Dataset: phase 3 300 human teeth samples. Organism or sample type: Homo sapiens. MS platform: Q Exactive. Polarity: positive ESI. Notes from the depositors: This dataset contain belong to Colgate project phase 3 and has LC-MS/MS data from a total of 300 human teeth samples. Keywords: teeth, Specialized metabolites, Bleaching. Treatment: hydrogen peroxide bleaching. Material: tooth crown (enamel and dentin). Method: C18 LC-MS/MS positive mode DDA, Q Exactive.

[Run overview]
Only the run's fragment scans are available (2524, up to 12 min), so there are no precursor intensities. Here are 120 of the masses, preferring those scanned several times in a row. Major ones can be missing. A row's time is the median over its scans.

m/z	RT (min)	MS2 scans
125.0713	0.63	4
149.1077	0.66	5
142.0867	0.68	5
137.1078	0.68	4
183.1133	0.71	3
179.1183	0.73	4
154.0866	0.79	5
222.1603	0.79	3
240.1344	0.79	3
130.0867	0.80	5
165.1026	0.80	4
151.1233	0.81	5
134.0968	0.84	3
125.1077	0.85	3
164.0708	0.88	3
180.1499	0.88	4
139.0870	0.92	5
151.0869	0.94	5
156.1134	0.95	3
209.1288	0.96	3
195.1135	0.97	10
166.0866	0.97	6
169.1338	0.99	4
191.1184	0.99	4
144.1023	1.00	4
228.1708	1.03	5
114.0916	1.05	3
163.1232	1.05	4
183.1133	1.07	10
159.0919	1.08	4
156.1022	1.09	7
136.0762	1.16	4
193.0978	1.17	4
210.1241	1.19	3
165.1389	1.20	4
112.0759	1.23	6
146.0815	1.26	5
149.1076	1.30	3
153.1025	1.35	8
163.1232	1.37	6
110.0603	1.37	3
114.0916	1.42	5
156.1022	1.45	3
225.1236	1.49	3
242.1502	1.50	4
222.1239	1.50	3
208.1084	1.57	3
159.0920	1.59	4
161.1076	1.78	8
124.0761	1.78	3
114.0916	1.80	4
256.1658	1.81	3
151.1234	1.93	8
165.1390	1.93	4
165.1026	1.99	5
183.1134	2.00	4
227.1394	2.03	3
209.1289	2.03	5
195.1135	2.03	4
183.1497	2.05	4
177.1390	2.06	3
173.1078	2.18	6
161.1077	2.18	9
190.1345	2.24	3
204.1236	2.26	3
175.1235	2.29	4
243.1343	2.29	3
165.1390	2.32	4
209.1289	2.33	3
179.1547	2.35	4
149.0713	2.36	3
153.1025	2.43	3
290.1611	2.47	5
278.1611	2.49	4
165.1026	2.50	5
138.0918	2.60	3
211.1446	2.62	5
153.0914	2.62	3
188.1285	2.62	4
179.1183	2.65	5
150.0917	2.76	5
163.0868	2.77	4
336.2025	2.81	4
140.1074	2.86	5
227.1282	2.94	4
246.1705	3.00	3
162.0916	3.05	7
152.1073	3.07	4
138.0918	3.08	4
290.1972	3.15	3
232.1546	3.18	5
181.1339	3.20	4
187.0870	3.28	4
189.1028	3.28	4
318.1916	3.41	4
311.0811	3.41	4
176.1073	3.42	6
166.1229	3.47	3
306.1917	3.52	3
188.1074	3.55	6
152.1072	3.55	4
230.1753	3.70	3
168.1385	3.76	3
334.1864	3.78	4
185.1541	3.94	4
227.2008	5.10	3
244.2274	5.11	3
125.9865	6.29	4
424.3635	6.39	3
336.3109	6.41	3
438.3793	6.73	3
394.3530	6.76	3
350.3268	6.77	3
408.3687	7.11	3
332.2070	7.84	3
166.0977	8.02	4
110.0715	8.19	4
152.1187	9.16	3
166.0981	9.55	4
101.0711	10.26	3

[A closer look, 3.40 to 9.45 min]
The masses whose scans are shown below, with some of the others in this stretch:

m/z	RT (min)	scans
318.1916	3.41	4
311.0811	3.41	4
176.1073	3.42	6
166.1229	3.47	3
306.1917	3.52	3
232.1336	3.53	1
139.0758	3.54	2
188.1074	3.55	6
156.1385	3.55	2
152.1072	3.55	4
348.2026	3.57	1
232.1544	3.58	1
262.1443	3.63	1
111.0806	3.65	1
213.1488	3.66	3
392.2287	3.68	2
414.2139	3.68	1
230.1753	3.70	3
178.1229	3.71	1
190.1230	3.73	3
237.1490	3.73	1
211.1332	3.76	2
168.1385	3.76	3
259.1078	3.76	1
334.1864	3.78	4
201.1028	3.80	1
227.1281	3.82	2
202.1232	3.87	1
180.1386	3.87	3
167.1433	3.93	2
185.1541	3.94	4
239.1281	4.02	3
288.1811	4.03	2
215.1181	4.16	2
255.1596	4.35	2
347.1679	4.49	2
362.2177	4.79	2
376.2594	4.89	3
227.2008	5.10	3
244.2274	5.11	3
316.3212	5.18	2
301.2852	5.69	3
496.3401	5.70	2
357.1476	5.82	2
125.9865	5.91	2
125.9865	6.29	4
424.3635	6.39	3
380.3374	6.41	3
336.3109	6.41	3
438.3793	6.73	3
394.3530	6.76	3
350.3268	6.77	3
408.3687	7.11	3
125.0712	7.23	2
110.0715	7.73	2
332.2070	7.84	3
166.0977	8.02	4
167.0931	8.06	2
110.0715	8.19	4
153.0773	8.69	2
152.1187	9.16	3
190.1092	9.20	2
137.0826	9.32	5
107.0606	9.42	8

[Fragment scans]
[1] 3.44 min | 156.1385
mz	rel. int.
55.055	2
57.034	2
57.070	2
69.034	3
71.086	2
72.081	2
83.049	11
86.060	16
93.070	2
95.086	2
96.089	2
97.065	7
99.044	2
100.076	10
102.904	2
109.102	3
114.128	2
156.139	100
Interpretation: The ion is C9H18NO+. Estimated probability 1.00.
Peak formulas, by exact mass: 55.055 = C4H7+ loss of C5H11NO | 57.034 = C3H5O+ loss of C6H13N | 57.070 = C4H9+ loss of C5H9NO | 69.034 = C4H5O+ loss of C5H13N | 71.086 = C5H11+ loss of C4H7NO | 72.081 = C4H10N+ loss of C5H8O | 83.049 = C5H7O+ loss of C4H11N | 86.060 = C4H8NO+ loss of C5H10 | 93.070 = C7H9+ | 95.086 = C7H11+ loss of C2H7NO | 97.065 = C6H9O+ loss of C3H9N | 100.076 = C5H10NO+ loss of C4H8 | 109.102 = C8H13+ loss of CH5NO | 114.128 = C7H16N+ loss of C2H2O | 156.139 = C9H18NO+ (precursor)

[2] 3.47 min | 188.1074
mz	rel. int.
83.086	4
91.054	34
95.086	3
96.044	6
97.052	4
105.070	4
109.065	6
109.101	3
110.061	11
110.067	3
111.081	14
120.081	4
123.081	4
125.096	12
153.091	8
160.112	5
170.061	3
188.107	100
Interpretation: The ion is C12H14NO+. Estimated probability 0.98.
Peak formulas, by exact mass: 83.086 = C6H11+ loss of C6H3NO | 91.054 = C7H7+ loss of C5H7NO | 95.086 = C7H11+ loss of C5H3NO | 96.044 = C5H6NO+ loss of C7H8 | 105.070 = C8H9+ loss of C4H5NO | 109.065 = C7H9O+ loss of C5H5N | 110.061 = C6H8NO+ loss of C6H6 | 111.081 = C7H11O+ loss of C5H3N | 120.081 = C8H10N+ loss of C4H4O | 123.081 = C8H11O+ loss of C4H3N | 160.112 = C11H14N+ loss of CO | 188.107 = C12H14NO+ (precursor)

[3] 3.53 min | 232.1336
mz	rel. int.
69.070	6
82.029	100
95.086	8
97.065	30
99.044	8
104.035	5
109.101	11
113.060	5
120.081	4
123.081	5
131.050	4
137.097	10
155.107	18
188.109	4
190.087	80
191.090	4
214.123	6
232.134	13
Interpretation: The ion is C14H18NO2+. Estimated probability 0.91.
Peak formulas, by exact mass: 69.070 = C5H9+ loss of C9H9NO2 | 82.029 = C4H4NO+ loss of C10H14O | 95.086 = C7H11+ loss of C7H7NO2 | 97.065 = C6H9O+ loss of C8H9NO | 99.044 = C5H7O2+ loss of C9H11N | 109.101 = C8H13+ loss of C6H5NO2 | 113.060 = C6H9O2+ loss of C8H9N | 123.081 = C8H11O+ loss of C6H7NO | 137.097 = C9H13O+ loss of C5H5NO | 155.107 = C9H15O2+ loss of C5H3N | 190.087 = C11H12NO2+ loss of C3H6 | 214.123 = C14H16NO+ loss of H2O | 232.134 = C14H18NO2+ (precursor)

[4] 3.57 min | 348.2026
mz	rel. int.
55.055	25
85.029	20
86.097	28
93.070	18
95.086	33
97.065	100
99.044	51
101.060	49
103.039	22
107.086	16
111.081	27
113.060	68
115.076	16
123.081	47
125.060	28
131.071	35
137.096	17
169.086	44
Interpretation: The ion is C16H30NO7+. Estimated probability 0.96.
Peak formulas, by exact mass: 55.055 = C4H7+ | 85.029 = C4H5O2+ | 93.070 = C7H9+ | 95.086 = C7H11+ | 97.065 = C6H9O+ | 99.044 = C5H7O2+ | 101.060 = C5H9O2+ | 103.039 = C4H7O3+ | 107.086 = C8H11+ | 111.081 = C7H11O+ | 113.060 = C6H9O2+ | 115.076 = C6H11O2+ | 123.081 = C8H11O+ | 125.060 = C7H9O2+ | 131.071 = C6H11O3+ | 137.096 = C9H13O+ | 169.086 = C9H13O3+ loss of C7H17NO4

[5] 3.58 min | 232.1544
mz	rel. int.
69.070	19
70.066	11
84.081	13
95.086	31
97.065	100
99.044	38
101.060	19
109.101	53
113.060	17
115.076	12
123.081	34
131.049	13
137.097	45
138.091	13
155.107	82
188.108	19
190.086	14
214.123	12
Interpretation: C11H22NO4+; most likely C11H18O4 as [M+NH4]+. No structure assigned. Estimated probability 0.95.
Peak formulas, by exact mass: 69.070 = C5H9+ loss of C6H13NO4 | 95.086 = C7H11+ loss of C4H11NO4 | 97.065 = C6H9O+ loss of C5H13NO3 | 99.044 = C5H7O2+ loss of C6H15NO2 | 101.060 = C5H9O2+ loss of C6H13NO2 | 109.101 = C8H13+ loss of C3H9NO4 | 113.060 = C6H9O2+ loss of C5H13NO2 | 115.076 = C6H11O2+ loss of C5H11NO2 | 123.081 = C8H11O+ | 137.097 = C9H13O+ | 155.107 = C9H15O2+ loss of C2H7NO2

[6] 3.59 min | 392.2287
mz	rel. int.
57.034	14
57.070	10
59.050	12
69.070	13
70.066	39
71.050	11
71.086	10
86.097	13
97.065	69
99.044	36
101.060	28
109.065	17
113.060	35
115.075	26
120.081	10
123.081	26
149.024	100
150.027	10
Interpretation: The ion is C18H34NO8+. Estimated probability 0.99.
Peak formulas, by exact mass: 57.034 = C3H5O+ | 57.070 = C4H9+ | 59.050 = C3H7O+ | 69.070 = C5H9+ | 71.050 = C4H7O+ | 71.086 = C5H11+ | 97.065 = C6H9O+ | 99.044 = C5H7O2+ | 101.060 = C5H9O2+ | 109.065 = C7H9O+ | 113.060 = C6H9O2+ | 115.075 = C6H11O2+ | 123.081 = C8H11O+ | 149.024 = C8H5O3+

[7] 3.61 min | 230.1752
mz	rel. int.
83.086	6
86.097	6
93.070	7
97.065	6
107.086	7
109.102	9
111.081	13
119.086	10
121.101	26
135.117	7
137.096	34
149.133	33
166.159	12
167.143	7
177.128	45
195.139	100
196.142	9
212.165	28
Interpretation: The ion is C12H24NO3+. Estimated probability 1.00.
Peak formulas, by exact mass: 83.086 = C6H11+ loss of C6H13NO3 | 86.097 = C5H12N+ loss of C7H12O3 | 93.070 = C7H9+ | 97.065 = C6H9O+ loss of C6H15NO2 | 107.086 = C8H11+ | 109.102 = C8H13+ loss of C4H11NO3 | 111.081 = C7H11O+ loss of C5H13NO2 | 119.086 = C9H11+ | 121.101 = C9H13+ | 135.117 = C10H15+ | 137.096 = C9H13O+ | 149.133 = C11H17+ | 166.159 = C11H20N+ loss of CH2O2 + H2O | 167.143 = C11H19O+ loss of CH5NO2 | 177.128 = C12H17O+ loss of 2 H2O + NH3 | 195.139 = C12H19O2+ loss of H2O + NH3 | 212.165 = C12H22NO2+ loss of H2O

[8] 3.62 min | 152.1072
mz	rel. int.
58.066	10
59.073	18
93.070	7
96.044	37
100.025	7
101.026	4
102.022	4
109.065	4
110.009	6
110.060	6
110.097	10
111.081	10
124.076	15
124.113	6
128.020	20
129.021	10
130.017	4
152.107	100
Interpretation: The ion is C9H14NO+. Estimated probability 0.99.
Peak formulas, by exact mass: 58.066 = C3H8N+ loss of C6H6O | 93.070 = C7H9+ loss of C2H5NO | 96.044 = C5H6NO+ loss of C4H8 | 109.065 = C7H9O+ loss of C2H5N | 110.060 = C6H8NO+ loss of C3H6 | 110.097 = C7H12N+ loss of C2H2O | 111.081 = C7H11O+ loss of C2H3N | 124.076 = C7H10NO+ loss of C2H4 | 124.113 = C8H14N+ loss of CO | 152.107 = C9H14NO+ (precursor)

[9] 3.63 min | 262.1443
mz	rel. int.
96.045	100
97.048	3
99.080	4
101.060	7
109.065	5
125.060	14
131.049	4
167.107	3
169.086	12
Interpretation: The ion is C15H20NO3+. Estimated probability 1.00.
Peak formulas, by exact mass: 96.045 = C5H6NO+ loss of C10H14O2 | 99.080 = C6H11O+ loss of C9H9NO2 | 101.060 = C5H9O2+ loss of C10H11NO | 109.065 = C7H9O+ loss of C8H11NO2 | 125.060 = C7H9O2+ loss of C8H11NO | 169.086 = C9H13O3+ loss of C6H7N

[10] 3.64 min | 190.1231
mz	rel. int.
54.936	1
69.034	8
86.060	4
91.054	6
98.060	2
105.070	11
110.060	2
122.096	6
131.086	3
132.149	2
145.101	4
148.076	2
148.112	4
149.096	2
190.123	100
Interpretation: C12H16NO+; most likely C12H15NO as [M+H]+. No structure assigned. Estimated probability 0.83.
Peak formulas, by exact mass: 69.034 = C4H5O+ loss of C8H11N | 86.060 = C4H8NO+ loss of C8H8 | 91.054 = C7H7+ loss of C5H9NO | 98.060 = C5H8NO+ loss of C7H8 | 105.070 = C8H9+ loss of C4H7NO | 110.060 = C6H8NO+ loss of C6H8 | 122.096 = C8H12N+ loss of C4H4O | 131.086 = C10H11+ loss of C2H5NO | 145.101 = C11H13+ loss of CH3NO | 148.076 = C9H10NO+ loss of C3H6 | 148.112 = C10H14N+ loss of C2H2O | 149.096 = C10H13O+ loss of C2H3N | 190.123 = C12H16NO+ (precursor)

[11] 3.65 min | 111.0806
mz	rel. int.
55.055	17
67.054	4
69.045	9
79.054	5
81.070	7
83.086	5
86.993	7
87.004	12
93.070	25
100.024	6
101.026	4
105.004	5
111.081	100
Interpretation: The ion is C7H11O+. Estimated probability 1.00.
Peak formulas, by exact mass: 55.055 = C4H7+ loss of C3H4O | 67.054 = C5H7+ loss of C2H4O | 79.054 = C6H7+ loss of CH4O | 81.070 = C6H9+ loss of CH2O | 83.086 = C6H11+ loss of CO | 93.070 = C7H9+ loss of H2O | 111.081 = C7H11O+ (precursor)

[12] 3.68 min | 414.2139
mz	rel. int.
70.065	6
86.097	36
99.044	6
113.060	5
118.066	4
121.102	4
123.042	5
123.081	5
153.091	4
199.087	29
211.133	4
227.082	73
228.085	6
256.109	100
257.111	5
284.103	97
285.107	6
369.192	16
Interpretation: The ion is C21H28N5O4+. Estimated probability 0.99. Class: Carboxylic acids and derivatives.
Peak formulas, by exact mass: 70.065 = C4H8N+ | 86.097 = C5H12N+ | 99.044 = C5H7O2+ | 113.060 = C6H9O2+ | 118.066 = C8H8N+ | 121.102 = C9H13+ | 123.081 = C8H11O+ | 153.091 = C9H13O2+ | 199.087 = C12H11N2O+ | 211.133 = C12H19O3+ | 227.082 = C13H11N2O2+ loss of C8H17N3O2 | 256.109 = C14H14N3O2+ loss of C7H14N2O2 | 284.103 = C15H14N3O3+ loss of C6H14N2O | 369.192 = C20H25N4O3+ loss of CH3NO

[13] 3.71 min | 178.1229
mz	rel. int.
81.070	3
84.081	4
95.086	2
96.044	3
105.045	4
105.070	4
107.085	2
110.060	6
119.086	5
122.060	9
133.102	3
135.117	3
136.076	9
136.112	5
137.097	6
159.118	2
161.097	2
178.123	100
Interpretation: The ion is C11H16NO+. Estimated probability 0.98.
Peak formulas, by exact mass: 81.070 = C6H9+ loss of C5H7NO | 84.081 = C5H10N+ loss of C6H6O | 95.086 = C7H11+ loss of C4H5NO | 96.044 = C5H6NO+ loss of C6H10 | 105.070 = C8H9+ loss of C3H7NO | 107.085 = C8H11+ loss of C3H5NO | 110.060 = C6H8NO+ loss of C5H8 | 119.086 = C9H11+ loss of C2H5NO | 122.060 = C7H8NO+ loss of C4H8 | 133.102 = C10H13+ loss of CH3NO | 135.117 = C10H15+ loss of HNCO | 136.076 = C8H10NO+ loss of C3H6 | 136.112 = C9H14N+ loss of C2H2O | 137.097 = C9H13O+ loss of C2H3N | 161.097 = C11H13O+ loss of NH3 | 178.123 = C11H16NO+ (precursor)

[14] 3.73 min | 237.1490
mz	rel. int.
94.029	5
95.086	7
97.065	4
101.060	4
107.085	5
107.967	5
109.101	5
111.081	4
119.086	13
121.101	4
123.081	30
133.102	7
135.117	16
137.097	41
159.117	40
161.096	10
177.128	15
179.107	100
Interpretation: The ion is C14H21O3+. Estimated probability 1.00.
Peak formulas, by exact mass: 95.086 = C7H11+ loss of C7H10O3 | 97.065 = C6H9O+ loss of C8H12O2 | 101.060 = C5H9O2+ loss of C9H12O | 107.085 = C8H11+ loss of C6H10O3 | 109.101 = C8H13+ loss of C6H8O3 | 111.081 = C7H11O+ loss of C7H10O2 | 119.086 = C9H11+ loss of C5H10O3 | 123.081 = C8H11O+ loss of C6H10O2 | 133.102 = C10H13+ loss of C4H8O3 | 135.117 = C10H15+ loss of C4H6O3 | 137.097 = C9H13O+ loss of C5H8O2 | 159.117 = C12H15+ loss of C2H6O3 | 161.096 = C11H13O+ loss of C3H8O2 | 177.128 = C12H17O+ loss of C2H4O2 | 179.107 = C11H15O2+ loss of C3H6O

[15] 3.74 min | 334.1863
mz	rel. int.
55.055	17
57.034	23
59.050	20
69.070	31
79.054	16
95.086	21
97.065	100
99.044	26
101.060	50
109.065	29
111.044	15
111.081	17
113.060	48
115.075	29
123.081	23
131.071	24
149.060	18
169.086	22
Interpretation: C15H28NO7+; most likely C15H24O7 as [M+NH4]+. No structure assigned. Estimated probability 0.90.
Peak formulas, by exact mass: 55.055 = C4H7+ | 57.034 = C3H5O+ | 59.050 = C3H7O+ | 69.070 = C5H9+ | 79.054 = C6H7+ | 95.086 = C7H11+ | 97.065 = C6H9O+ | 99.044 = C5H7O2+ | 101.060 = C5H9O2+ | 109.065 = C7H9O+ | 111.044 = C6H7O2+ | 111.081 = C7H11O+ | 113.060 = C6H9O2+ | 115.075 = C6H11O2+ | 123.081 = C8H11O+ | 131.071 = C6H11O3+ | 149.060 = C9H9O2+ | 169.086 = C9H13O3+ loss of C6H15NO4
Ranked candidates for C15H24O7 [M+NH4]+: 0.11 CC1(C)OCC(C2OC(C)(C)OC2C2OC(C)(C)OC2=O)O1 | 0.89 something else

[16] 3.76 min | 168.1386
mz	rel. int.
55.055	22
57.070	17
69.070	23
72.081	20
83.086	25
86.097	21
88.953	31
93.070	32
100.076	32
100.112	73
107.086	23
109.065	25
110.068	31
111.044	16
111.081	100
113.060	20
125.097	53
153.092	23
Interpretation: The ion is C10H18NO+. Estimated probability 1.00.
Peak formulas, by exact mass: 55.055 = C4H7+ loss of C6H11NO | 57.070 = C4H9+ loss of C6H9NO | 69.070 = C5H9+ loss of C5H9NO | 72.081 = C4H10N+ loss of C6H8O | 83.086 = C6H11+ loss of C4H7NO | 86.097 = C5H12N+ loss of C5H6O | 93.070 = C7H9+ loss of C3H9NO | 100.076 = C5H10NO+ loss of C5H8 | 100.112 = C6H14N+ loss of C4H4O | 107.086 = C8H11+ loss of C2H7NO | 109.065 = C7H9O+ loss of C3H9N | 111.081 = C7H11O+ loss of C3H7N | 125.097 = C8H13O+ loss of C2H5N

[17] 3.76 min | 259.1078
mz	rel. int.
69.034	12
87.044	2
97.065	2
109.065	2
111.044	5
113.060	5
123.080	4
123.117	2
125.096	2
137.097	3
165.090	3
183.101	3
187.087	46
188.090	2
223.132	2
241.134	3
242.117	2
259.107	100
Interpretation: The ion is C14H15N2O3+. Estimated probability 0.96.
Peak formulas, by exact mass: 69.034 = C4H5O+ loss of C10H10N2O2 | 87.044 = C4H7O2+ loss of C10H8N2O | 97.065 = C6H9O+ loss of C8H6N2O2 | 109.065 = C7H9O+ loss of C7H6N2O2 | 111.044 = C6H7O2+ loss of C8H8N2O | 113.060 = C6H9O2+ loss of C8H6N2O | 123.080 = C8H11O+ loss of C6H4N2O2 | 187.087 = C11H11N2O+ loss of C3H4O2 | 259.107 = C14H15N2O3+ (precursor)

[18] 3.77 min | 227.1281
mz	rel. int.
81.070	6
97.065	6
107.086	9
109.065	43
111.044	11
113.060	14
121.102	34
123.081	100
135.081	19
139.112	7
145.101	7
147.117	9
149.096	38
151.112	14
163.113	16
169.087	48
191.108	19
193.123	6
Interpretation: The ion is C12H19O4+. Estimated probability 1.00.
Peak formulas, by exact mass: 81.070 = C6H9+ loss of C6H10O4 | 97.065 = C6H9O+ loss of C6H10O3 | 107.086 = C8H11+ loss of C4H8O4 | 109.065 = C7H9O+ loss of C5H10O3 | 111.044 = C6H7O2+ loss of C6H12O2 | 113.060 = C6H9O2+ loss of C6H10O2 | 121.102 = C9H13+ loss of C3H6O4 | 123.081 = C8H11O+ loss of C4H8O3 | 135.081 = C9H11O+ loss of C3H8O3 | 139.112 = C9H15O+ loss of C3H4O3 | 145.101 = C11H13+ | 147.117 = C11H15+ loss of CH4O4 | 149.096 = C10H13O+ loss of C2H6O3 | 151.112 = C10H15O+ loss of C2H4O3 | 163.113 = C11H15O+ loss of CH2O2 + H2O | 169.087 = C9H13O3+ loss of C3H6O | 191.108 = C12H15O2+ loss of 2 H2O

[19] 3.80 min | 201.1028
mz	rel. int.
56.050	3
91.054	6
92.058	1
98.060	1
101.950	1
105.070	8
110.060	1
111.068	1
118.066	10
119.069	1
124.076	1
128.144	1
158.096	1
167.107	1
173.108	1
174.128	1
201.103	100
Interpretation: C12H13N2O+; most likely C12H12N2O as [M+H]+. No structure assigned. Estimated probability 0.89.
Peak formulas, by exact mass: 56.050 = C3H6N+ loss of C9H7NO | 91.054 = C7H7+ loss of C5H6N2O | 98.060 = C5H8NO+ loss of C7H5N | 105.070 = C8H9+ loss of C4H4N2O | 110.060 = C6H8NO+ loss of C6H5N | 118.066 = C8H8N+ loss of C4H5NO | 124.076 = C7H10NO+ loss of C5H3N | 158.096 = C11H12N+ loss of HNCO | 173.108 = C11H13N2+ loss of CO | 201.103 = C12H13N2O+ (precursor)
Ranked candidates for C12H12N2O [M+H]+: 0.38 4-benzylidene-2-ethyl-1H-imidazol-5-one, CCC1=NC(=Cc2ccccc2)C(=O)N1 | 0.62 something else

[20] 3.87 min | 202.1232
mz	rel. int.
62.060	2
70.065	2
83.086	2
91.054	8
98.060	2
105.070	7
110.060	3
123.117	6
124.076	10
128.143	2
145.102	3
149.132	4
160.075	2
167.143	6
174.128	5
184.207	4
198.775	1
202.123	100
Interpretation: The ion is C13H16NO+. Estimated probability 0.96.
Peak formulas, by exact mass: 62.060 = C2H8NO+ loss of C11H8 | 70.065 = C4H8N+ loss of C9H8O | 83.086 = C6H11+ loss of C7H5NO | 91.054 = C7H7+ loss of C6H9NO | 98.060 = C5H8NO+ loss of C8H8 | 105.070 = C8H9+ loss of C5H7NO | 110.060 = C6H8NO+ loss of C7H8 | 124.076 = C7H10NO+ loss of C6H6 | 145.102 = C11H13+ loss of C2H3NO | 160.075 = C10H10NO+ loss of C3H6 | 174.128 = C12H16N+ loss of CO | 202.123 = C13H16NO+ (precursor)

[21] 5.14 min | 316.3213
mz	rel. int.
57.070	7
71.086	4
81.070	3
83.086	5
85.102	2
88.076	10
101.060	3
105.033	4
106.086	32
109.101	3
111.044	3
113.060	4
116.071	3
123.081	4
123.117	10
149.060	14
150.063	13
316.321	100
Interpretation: Best ion formula, uncertain: C19H42NO2+. Estimated probability 0.66.
Peak formulas, by exact mass: 57.070 = C4H9+ | 71.086 = C5H11+ | 81.070 = C6H9+ | 83.086 = C6H11+ | 85.102 = C6H13+ | 88.076 = C4H10NO+ | 101.060 = C5H9O2+ | 106.086 = C4H12NO2+ | 109.101 = C8H13+ | 123.117 = C9H15+ | 316.321 = C19H42NO2+ (precursor)

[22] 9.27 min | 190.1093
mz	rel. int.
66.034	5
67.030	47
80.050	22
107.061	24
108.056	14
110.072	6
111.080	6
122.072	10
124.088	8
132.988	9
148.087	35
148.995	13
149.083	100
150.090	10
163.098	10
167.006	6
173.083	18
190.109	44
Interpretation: The ion is C9H12N5+. Estimated probability 0.99.
Peak formulas, by exact mass: 66.034 = C4H4N+ loss of C5H8N4 | 67.030 = C3H3N2+ loss of C6H9N3 | 80.050 = C5H6N+ loss of C4H6N4 | 107.061 = C6H7N2+ loss of C3H5N3 | 108.056 = C5H6N3+ loss of C4H6N2 | 110.072 = C5H8N3+ loss of C4H4N2 | 122.072 = C6H8N3+ loss of C3H4N2 | 124.088 = C6H10N3+ loss of C3H2N2 | 148.087 = C8H10N3+ loss of CH2N2 | 149.083 = C7H9N4+ loss of C2H3N | 163.098 = C8H11N4+ loss of HCN | 173.083 = C9H9N4+ loss of NH3 | 190.109 = C9H12N5+ (precursor)

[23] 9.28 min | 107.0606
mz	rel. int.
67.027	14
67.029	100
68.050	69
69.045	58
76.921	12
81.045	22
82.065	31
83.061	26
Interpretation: The ion is C6H7N2+. Estimated probability 0.98.
Peak formulas, by exact mass: 67.029 = C3H3N2+ loss of C3H4 | 68.050 = C4H6N+ loss of C2HN | 69.045 = C3H5N2+ loss of C3H2 | 81.045 = C4H5N2+ loss of C2H2

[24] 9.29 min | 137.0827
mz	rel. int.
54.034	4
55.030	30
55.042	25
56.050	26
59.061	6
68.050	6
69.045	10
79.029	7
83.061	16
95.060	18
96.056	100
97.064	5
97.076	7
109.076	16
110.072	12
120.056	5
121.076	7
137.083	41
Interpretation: The ion is C6H9N4+. Estimated probability 0.99.
Peak formulas, by exact mass: 55.030 = C2H3N2+ loss of C4H6N2 | 56.050 = C3H6N+ loss of C3H3N3 | 59.061 = C2H7N2+ loss of C4H2N2 | 68.050 = C4H6N+ loss of C2H3N3 | 69.045 = C3H5N2+ loss of C3H4N2 | 79.029 = C4H3N2+ loss of C2H6N2 | 83.061 = C4H7N2+ loss of C2H2N2 | 95.060 = C5H7N2+ loss of CH2N2 | 96.056 = C4H6N3+ loss of C2H3N | 97.076 = C5H9N2+ loss of CN2 | 110.072 = C5H8N3+ loss of HCN | 120.056 = C6H6N3+ loss of NH3 | 137.083 = C6H9N4+ (precursor)

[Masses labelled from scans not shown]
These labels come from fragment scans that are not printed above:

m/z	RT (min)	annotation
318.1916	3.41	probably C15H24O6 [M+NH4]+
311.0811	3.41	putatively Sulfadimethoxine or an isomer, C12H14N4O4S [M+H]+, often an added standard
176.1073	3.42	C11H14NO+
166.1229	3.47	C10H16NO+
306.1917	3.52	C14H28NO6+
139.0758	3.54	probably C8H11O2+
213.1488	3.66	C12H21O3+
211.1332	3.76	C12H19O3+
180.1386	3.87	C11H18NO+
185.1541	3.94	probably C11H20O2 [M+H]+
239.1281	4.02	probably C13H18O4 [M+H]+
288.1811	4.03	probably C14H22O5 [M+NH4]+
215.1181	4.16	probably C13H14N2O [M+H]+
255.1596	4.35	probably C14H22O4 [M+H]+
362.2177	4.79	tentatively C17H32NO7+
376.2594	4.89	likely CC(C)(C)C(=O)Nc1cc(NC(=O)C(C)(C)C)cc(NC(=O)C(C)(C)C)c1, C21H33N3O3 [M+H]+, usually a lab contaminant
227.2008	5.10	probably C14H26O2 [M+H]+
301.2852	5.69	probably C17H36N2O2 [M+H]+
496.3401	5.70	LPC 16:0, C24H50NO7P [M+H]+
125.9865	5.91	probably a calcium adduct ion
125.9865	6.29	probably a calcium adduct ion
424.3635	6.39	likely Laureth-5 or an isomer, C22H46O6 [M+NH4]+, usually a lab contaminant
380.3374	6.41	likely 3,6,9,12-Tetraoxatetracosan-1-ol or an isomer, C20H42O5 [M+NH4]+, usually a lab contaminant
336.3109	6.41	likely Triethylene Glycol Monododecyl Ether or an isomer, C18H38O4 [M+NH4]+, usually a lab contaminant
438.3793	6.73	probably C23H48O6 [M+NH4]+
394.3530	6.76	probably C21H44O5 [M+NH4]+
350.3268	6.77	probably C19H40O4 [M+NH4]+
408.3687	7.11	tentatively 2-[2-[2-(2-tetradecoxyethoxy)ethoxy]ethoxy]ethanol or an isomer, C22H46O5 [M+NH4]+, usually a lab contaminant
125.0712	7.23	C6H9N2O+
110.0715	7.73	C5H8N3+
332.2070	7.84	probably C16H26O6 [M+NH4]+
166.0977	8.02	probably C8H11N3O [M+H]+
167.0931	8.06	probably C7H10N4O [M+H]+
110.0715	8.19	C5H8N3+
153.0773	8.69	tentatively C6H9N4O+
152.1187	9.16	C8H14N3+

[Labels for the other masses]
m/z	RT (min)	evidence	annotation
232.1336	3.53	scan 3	C14H18NO2+
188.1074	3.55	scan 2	C12H14NO+
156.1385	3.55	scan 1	C9H18NO+
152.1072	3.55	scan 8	C9H14NO+
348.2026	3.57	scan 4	C16H30NO7+
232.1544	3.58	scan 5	probably C11H18O4 [M+NH4]+
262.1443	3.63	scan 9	C15H20NO3+
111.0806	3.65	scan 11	C7H11O+
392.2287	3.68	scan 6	C18H34NO8+
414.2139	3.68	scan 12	C21H28N5O4+
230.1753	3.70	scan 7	C12H24NO3+
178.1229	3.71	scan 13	C11H16NO+
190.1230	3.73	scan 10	probably C12H15NO [M+H]+
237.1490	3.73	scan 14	C14H21O3+
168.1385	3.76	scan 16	C10H18NO+
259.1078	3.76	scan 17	C14H15N2O3+
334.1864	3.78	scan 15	probably C15H24O7 [M+NH4]+
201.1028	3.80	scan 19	probably C12H12N2O [M+H]+
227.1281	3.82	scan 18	C12H19O4+
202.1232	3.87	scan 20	C13H16NO+
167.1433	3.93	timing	probably [M+H-H2O]+ of the molecule that gives 185.1541 (C11H20O2)
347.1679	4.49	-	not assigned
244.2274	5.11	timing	probably [M+NH4]+ of the molecule that gives 227.2008 (C14H26O2)
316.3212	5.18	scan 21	tentatively C19H42NO2+
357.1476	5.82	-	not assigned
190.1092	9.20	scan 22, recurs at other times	C9H12N5+ (perhaps background, or a peak's tail)
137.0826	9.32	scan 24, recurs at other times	C6H9N4+ (perhaps background, or a peak's tail)
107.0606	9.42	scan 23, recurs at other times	C6H7N2+ (perhaps background, or a peak's tail)

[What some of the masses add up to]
- At 3.94 min, 2 masses probably come from one molecule, C11H20O2: 185.1541 [M+H]+ and 167.1433 [M+H-H2O]+.
- At 5.10 min, 2 masses probably come from one molecule, C14H26O2: 227.2008 [M+H]+ and 244.2274 [M+NH4]+.